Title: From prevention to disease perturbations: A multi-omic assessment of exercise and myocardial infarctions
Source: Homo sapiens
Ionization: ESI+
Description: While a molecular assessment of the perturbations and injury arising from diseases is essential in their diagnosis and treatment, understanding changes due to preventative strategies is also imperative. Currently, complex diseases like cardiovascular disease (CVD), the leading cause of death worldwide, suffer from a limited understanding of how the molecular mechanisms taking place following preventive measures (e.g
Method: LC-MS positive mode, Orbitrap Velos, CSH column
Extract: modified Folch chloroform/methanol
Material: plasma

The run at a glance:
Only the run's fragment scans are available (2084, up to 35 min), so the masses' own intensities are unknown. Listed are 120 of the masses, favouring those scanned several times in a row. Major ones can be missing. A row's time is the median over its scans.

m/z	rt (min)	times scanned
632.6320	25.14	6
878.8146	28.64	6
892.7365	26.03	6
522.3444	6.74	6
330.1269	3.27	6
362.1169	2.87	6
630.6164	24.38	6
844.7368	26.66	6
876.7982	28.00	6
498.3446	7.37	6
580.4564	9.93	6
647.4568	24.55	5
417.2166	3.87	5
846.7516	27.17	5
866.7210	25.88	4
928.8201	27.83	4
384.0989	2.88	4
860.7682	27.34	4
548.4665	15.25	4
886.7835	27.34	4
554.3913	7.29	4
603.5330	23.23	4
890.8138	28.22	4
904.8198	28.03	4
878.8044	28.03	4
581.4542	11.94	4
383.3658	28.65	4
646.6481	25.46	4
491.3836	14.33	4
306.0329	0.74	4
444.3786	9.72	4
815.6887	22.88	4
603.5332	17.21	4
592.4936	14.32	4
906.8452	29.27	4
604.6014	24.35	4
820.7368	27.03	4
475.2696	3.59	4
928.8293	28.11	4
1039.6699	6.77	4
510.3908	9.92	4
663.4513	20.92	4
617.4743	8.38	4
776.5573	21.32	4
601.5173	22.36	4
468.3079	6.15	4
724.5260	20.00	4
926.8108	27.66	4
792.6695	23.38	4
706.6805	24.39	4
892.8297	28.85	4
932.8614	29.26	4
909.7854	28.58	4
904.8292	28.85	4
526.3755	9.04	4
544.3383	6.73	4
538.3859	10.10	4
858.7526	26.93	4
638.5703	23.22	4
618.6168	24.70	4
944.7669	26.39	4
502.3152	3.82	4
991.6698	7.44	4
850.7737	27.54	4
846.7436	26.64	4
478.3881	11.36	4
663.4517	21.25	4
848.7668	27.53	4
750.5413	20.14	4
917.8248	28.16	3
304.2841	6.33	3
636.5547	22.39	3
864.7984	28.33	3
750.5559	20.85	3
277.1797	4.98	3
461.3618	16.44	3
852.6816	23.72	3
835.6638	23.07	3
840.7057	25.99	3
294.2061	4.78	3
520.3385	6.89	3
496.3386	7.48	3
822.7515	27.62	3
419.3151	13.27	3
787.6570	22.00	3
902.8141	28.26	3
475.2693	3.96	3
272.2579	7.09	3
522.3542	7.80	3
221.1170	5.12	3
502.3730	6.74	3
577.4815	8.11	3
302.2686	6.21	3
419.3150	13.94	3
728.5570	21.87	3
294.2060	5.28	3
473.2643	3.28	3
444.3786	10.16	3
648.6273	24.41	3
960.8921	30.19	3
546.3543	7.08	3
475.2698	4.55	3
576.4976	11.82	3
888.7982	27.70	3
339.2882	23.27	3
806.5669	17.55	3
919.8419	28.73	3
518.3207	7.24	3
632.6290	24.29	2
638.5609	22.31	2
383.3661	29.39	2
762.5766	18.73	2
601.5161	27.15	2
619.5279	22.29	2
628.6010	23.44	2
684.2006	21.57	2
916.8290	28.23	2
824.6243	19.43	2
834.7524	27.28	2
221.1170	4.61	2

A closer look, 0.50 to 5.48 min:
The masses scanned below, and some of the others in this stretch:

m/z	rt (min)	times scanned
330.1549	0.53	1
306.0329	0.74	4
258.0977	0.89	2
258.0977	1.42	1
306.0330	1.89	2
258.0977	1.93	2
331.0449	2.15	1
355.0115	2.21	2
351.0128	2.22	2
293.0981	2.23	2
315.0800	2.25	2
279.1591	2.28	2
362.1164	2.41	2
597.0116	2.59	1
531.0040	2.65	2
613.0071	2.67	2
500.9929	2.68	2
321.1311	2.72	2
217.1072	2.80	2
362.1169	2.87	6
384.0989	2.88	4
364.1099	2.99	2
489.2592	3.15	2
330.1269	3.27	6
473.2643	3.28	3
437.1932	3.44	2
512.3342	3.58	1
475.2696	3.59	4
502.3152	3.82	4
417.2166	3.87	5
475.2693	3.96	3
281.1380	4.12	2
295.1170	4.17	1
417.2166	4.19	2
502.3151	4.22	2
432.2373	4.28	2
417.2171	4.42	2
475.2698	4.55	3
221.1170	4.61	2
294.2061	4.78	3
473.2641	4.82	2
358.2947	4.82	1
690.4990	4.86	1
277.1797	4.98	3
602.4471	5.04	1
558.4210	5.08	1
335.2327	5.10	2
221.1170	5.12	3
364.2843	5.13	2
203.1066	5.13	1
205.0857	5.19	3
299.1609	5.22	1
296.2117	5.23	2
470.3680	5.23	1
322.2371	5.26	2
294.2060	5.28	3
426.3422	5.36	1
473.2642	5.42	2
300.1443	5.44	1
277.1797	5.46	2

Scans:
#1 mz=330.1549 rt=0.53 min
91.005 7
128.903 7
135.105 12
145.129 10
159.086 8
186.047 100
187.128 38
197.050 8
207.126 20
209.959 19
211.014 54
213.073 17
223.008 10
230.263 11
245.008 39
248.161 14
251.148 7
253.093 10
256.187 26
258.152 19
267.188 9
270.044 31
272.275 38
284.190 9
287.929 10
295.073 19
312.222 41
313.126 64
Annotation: Ion formula probably C16H20N5O3+. This scan alone may not settle the call. Some main peaks are unassigned, so the spectrum may be mixed.

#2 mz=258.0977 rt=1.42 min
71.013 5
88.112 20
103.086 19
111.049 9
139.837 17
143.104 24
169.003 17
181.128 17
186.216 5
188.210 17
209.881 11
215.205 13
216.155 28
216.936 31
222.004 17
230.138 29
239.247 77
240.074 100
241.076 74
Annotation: Low-mass fragments fit 103.086 C4H11N2O+, 88.112 C5H14N+, 71.013 C3H3O2+.

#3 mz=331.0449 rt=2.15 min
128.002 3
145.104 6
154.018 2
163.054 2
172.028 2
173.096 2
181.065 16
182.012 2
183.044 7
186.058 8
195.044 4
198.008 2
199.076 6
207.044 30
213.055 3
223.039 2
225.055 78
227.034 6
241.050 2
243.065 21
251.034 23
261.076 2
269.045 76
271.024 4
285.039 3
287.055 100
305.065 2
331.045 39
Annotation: Mass differences fit CO2 to 287.055. Ranked ion formulas (unconfirmed): C16H11O8+, score 0.66; C11H16NaO8S+, score 0.21. If C16H11O8+: assigned ions: 287.055 C15H11O6+, 269.045 C15H9O5+, 243.065 C14H11O4+, 227.034 C13H7O4+, 225.055 C14H9O3+, 199.076 C13H11O2+, 195.044 C13H7O2+, 183.044 C12H7O2+, 181.065 C13H9O+.

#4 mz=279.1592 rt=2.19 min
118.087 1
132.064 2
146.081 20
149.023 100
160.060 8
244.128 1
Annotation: C16H23O4+; most likely C16H22O4 as [M+H]+. No structure assigned. (p = 0.74).
Candidates for C16H22O4 [M+H]+, with the chance of each:
Dibutyl phthalate, CCCCOC(=O)c1ccccc1C(=O)OCCCC 26%
Diisobutyl phthalate, CC(C)COC(=O)c1ccccc1C(=O)OCC(C)C 7%
MEHP, CCCCC(CC)COC(=O)c1ccccc1C(=O)O 6%
Octyl hydrogen phthalate, CCCCCCCCOC(=O)c1ccccc1C(=O)O 5%
not listed 56%
Fragment ions:
149.023 = C8H5O3+

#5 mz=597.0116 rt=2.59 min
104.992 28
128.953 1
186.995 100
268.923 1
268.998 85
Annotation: Likely salt cluster ion: C14H21O14Na8+. (p = 0.94)

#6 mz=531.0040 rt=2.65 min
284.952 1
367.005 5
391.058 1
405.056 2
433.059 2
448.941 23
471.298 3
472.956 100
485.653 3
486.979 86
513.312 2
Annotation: Likely inorganic or metal-containing ion. (p = 0.80)

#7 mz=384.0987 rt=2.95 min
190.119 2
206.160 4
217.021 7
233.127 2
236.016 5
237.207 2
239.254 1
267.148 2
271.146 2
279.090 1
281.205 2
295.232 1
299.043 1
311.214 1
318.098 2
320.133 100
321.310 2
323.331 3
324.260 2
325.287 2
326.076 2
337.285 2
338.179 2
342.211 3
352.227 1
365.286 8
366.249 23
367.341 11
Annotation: Ion formula C17H19N3NaO4S+; adduct and structure open. This scan alone may not settle the call. Some main peaks are unassigned, so the spectrum may be mixed.

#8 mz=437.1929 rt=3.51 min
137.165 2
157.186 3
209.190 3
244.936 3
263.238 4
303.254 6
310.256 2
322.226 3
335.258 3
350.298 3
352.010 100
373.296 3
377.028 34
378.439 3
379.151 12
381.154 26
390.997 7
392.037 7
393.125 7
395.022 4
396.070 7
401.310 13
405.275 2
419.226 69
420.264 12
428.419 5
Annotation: Ion formula probably C24H30NaO6+. This ion alone may not settle the call.

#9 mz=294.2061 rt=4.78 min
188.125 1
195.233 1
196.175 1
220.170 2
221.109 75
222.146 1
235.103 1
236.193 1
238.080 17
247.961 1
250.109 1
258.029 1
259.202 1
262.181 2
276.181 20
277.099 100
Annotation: Ion formula probably C17H28NO3+. This scan alone may not settle the call. Some main peaks are unassigned, so the spectrum may be mixed.

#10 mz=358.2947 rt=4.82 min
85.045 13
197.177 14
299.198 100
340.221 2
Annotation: Ion formula C20H40NO4+; adduct and structure open. This scan alone may not settle the call. Some main peaks are unassigned, so the spectrum may be mixed.

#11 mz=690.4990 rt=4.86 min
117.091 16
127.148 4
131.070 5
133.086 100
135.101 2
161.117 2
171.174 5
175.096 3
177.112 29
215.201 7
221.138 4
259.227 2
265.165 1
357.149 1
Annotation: [M+NH4]+ of C33H68O13; best candidate, uncertain: CCCCCCCCCOCCOCCOCCOCCOCCOCCOCCOCCOCCOCCOCCOCCO. (p = 0.68).
Candidates for C33H68O13 [M+NH4]+, with the chance of each:
CCCCCCCCCOCCOCCOCCOCCOCCOCCOCCOCCOCCOCCOCCOCCO 68%
not listed 32%
Fragment ions:
117.091 = C6H13O2+
131.070 = C6H11O3+
133.086 = C6H13O3+
171.174 = C11H23O+
177.112 = C8H17O4+
215.201 = C13H27O2+

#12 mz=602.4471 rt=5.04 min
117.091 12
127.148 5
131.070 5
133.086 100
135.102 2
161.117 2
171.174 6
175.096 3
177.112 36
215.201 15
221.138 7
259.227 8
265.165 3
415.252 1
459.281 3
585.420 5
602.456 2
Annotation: [M+NH4]+ of C29H60O11; best candidate, uncertain: CCCCCCCCCOCCOCCOCCOCCOCCOCCOCCOCCOCCOCCO. (p = 0.62). Likely class: Organooxygen compounds.
Candidates for C29H60O11 [M+NH4]+, with the chance of each:
CCCCCCCCCOCCOCCOCCOCCOCCOCCOCCOCCOCCOCCO 62%
not listed 38%
Fragment ions:
117.091 = C6H13O2+
127.148 = C9H19+
131.070 = C6H11O3+
133.086 = C6H13O3+
171.174 = C11H23O+
177.112 = C8H17O4+
215.201 = C13H27O2+
221.138 = C10H21O5+
259.227 = C15H31O3+
585.420 = C29H61O11+ (loss of NH3)

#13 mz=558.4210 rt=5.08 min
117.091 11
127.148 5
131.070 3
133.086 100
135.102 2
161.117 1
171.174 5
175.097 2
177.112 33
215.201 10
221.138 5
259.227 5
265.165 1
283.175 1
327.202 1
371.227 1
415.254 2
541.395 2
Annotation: [M+NH4]+ of C27H56O10; best candidate, uncertain: CCCCCCCCCOCCOCCOCCOCCOCCOCCOCCOCCOCCO. (p = 0.62). Likely class: Organooxygen compounds.
Candidates for C27H56O10 [M+NH4]+, with the chance of each:
CCCCCCCCCOCCOCCOCCOCCOCCOCCOCCOCCOCCO 62%
not listed 38%
Fragment ions:
117.091 = C6H13O2+
127.148 = C9H19+
133.086 = C6H13O3+
171.174 = C11H23O+
177.112 = C8H17O4+
215.201 = C13H27O2+
221.138 = C10H21O5+
259.227 = C15H31O3+

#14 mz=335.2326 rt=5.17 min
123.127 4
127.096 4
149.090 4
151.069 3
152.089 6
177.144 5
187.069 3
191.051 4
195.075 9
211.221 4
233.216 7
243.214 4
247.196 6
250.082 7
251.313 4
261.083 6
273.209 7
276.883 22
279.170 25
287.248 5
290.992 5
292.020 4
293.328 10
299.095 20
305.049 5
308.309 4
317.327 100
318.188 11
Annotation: Ion formula probably C19H31N2O3+. This scan alone may not settle the call. Some main peaks are unassigned, so the spectrum may be mixed.

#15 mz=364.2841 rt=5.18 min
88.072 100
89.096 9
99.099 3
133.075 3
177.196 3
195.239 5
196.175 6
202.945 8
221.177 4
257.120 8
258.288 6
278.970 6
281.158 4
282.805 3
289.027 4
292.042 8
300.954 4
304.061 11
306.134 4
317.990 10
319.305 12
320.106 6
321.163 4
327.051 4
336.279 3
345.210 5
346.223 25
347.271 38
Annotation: Ion formula probably C22H38NO3+. This scan alone may not settle the call. Some main peaks are unassigned, so the spectrum may be mixed.

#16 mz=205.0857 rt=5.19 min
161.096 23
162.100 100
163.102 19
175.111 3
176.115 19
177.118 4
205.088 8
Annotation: Ion formula probably C12H13O3+. This scan alone may not settle the call.

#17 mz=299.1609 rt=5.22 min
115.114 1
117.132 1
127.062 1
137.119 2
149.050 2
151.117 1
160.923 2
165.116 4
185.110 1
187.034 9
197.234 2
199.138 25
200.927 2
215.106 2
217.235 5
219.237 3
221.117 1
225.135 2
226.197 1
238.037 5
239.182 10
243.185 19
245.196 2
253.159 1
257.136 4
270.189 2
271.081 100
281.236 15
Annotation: Ion formula C17H24NaO3+; adduct and structure open. This ion alone may not settle the call. Some main peaks are unassigned, so the spectrum may be mixed.

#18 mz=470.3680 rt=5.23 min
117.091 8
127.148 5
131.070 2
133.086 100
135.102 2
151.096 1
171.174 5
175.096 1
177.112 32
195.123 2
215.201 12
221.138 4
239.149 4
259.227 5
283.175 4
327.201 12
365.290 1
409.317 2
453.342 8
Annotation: [M+NH4]+ of C23H48O8; best candidate, uncertain: CCCCCCCCCOCCOCCOCCOCCOCCOCCOCCO. (p = 0.54). Likely class: Organooxygen compounds.
Candidates for C23H48O8 [M+NH4]+, with the chance of each:
CCCCCCCCCOCCOCCOCCOCCOCCOCCOCCO 54%
not listed 46%
Fragment ions:
117.091 = C6H13O2+
127.148 = C9H19+
133.086 = C6H13O3+
171.174 = C11H23O+
177.112 = C8H17O4+
215.201 = C13H27O2+
221.138 = C10H21O5+
239.149 = C10H23O6+
283.175 = C12H27O7+
327.201 = C14H31O8+
453.342 = C23H49O8+ (loss of NH3)

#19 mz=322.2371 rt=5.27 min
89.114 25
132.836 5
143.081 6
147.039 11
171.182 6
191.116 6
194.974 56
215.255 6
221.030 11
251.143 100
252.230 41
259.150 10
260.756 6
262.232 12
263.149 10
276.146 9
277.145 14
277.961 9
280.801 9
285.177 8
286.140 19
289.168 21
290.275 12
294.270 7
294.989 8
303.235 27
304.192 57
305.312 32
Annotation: Ion formula probably C19H32NO3+. Some main peaks are unassigned, so the spectrum may be mixed.

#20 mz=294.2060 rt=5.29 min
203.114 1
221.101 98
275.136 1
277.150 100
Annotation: Ion formula probably C17H28NO3+. Some main peaks are unassigned, so the spectrum may be mixed.

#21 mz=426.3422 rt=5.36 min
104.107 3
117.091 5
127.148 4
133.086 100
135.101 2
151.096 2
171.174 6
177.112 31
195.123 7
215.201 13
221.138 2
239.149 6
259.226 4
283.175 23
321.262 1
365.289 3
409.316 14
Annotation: [M+NH4]+ of C21H44O7; best candidate, uncertain: CCCCCCCCCOCCOCCOCCOCCOCCOCCO. (p = 0.53).
Candidates for C21H44O7 [M+NH4]+, with the chance of each:
CCCCCCCCCOCCOCCOCCOCCOCCOCCO 53%
CC(C)CCCCCCOCCOCCOCCOCCOCCOCCO (in silico) 3%
not listed 44%
Fragment ions:
117.091 = C6H13O2+
133.086 = C6H13O3+
171.174 = C11H23O+
177.112 = C8H17O4+
195.123 = C8H19O5+
215.201 = C13H27O2+
239.149 = C10H23O6+
283.175 = C12H27O7+
409.316 = C21H45O7+ (loss of NH3)

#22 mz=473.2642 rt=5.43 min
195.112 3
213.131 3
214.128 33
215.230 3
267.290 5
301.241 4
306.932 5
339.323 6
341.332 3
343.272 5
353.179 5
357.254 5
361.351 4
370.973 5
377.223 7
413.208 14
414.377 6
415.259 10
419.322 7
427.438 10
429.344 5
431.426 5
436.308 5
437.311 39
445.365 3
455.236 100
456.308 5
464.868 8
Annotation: Ion formula probably C26H37N2O6+. This scan alone may not settle the call. Some main peaks are unassigned, so the spectrum may be mixed.

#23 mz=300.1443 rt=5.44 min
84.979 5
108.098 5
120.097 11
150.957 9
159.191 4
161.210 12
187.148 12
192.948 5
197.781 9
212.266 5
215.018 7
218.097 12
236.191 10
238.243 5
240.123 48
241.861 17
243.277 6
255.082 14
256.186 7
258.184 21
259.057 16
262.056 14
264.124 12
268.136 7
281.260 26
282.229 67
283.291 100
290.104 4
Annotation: Mass differences fit 2 H2O to 264.124, C2H4O2 to 240.123.

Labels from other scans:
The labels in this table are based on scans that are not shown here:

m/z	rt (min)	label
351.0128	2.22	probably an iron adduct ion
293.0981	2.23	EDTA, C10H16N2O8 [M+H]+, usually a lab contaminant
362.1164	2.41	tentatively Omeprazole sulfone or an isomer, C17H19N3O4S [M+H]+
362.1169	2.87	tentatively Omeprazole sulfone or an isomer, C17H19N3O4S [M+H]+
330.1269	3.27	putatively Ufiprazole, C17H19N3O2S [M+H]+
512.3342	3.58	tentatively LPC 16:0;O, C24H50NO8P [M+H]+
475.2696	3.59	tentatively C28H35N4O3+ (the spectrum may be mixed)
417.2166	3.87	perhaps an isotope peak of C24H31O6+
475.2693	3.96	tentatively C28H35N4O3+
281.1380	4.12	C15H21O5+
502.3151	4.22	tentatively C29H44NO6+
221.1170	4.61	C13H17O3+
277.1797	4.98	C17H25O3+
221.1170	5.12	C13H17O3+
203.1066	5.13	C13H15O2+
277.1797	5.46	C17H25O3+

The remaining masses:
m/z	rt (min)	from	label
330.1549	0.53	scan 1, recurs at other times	tentatively C16H20N5O3+ (the spectrum may be mixed) (perhaps background, or a peak's tail)
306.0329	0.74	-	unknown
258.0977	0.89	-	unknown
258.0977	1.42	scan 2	unknown
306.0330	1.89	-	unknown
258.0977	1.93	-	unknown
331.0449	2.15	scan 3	unknown
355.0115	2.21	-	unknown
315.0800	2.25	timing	probably [M+Na]+ of the molecule that gives 293.0981 (EDTA), usually a lab contaminant
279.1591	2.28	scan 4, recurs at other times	probably C16H22O4 [M+H]+ (perhaps background, or a peak's tail)
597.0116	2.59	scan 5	probably a salt cluster ion
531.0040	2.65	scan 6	probably an inorganic or metal-containing ion
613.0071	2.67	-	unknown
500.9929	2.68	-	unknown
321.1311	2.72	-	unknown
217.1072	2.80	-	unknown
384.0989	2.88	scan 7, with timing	probably [M+Na]+ of the molecule that gives 362.1169 (tentatively Omeprazole sulfone or an isomer)
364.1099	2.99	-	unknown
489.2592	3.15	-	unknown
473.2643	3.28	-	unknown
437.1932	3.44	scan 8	tentatively C24H30NaO6+
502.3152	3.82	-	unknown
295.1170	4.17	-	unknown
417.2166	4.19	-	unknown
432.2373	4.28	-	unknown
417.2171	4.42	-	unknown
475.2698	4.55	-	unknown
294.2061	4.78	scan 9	tentatively C17H28NO3+ (the spectrum may be mixed)
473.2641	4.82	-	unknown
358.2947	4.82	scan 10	probably C20H40NO4+ (the spectrum may be mixed)
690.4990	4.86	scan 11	tentatively CCCCCCCCCOCCOCCOCCOCCOCCOCCOCCOCCOCCOCCOCCOCCO, C33H68O13 [M+NH4]+, usually a lab contaminant
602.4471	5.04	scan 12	tentatively CCCCCCCCCOCCOCCOCCOCCOCCOCCOCCOCCOCCOCCO, C29H60O11 [M+NH4]+, usually a lab contaminant
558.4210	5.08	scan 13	tentatively CCCCCCCCCOCCOCCOCCOCCOCCOCCOCCOCCOCCO, C27H56O10 [M+NH4]+, usually a lab contaminant
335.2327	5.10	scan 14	tentatively C19H31N2O3+ (the spectrum may be mixed)
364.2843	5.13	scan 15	tentatively C22H38NO3+ (the spectrum may be mixed)
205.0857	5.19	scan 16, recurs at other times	tentatively C12H13O3+ (perhaps background, or a peak's tail)
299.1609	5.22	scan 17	probably C17H24NaO3+ (the spectrum may be mixed)
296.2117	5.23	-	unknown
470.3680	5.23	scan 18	tentatively CCCCCCCCCOCCOCCOCCOCCOCCOCCOCCO, C23H48O8 [M+NH4]+, usually a lab contaminant
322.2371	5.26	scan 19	tentatively C19H32NO3+ (the spectrum may be mixed)
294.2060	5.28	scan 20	tentatively C17H28NO3+ (the spectrum may be mixed)
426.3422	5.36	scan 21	tentatively CCCCCCCCCOCCOCCOCCOCCOCCOCCO, C21H44O7 [M+NH4]+, usually a lab contaminant
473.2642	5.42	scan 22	tentatively C26H37N2O6+ (the spectrum may be mixed)
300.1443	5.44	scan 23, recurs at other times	unknown (perhaps background, or a peak's tail)

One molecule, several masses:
- At 2.23 min, 2 masses probably come from one molecule, EDTA (C10H16N2O8), usually a lab contaminant: 293.0981 [M+H]+ and 315.0800 [M+Na]+.
- At 2.87 min, 2 masses probably come from one molecule, tentatively Omeprazole sulfone or an isomer (C17H19N3O4S): 362.1169 [M+H]+ and 384.0989 [M+Na]+.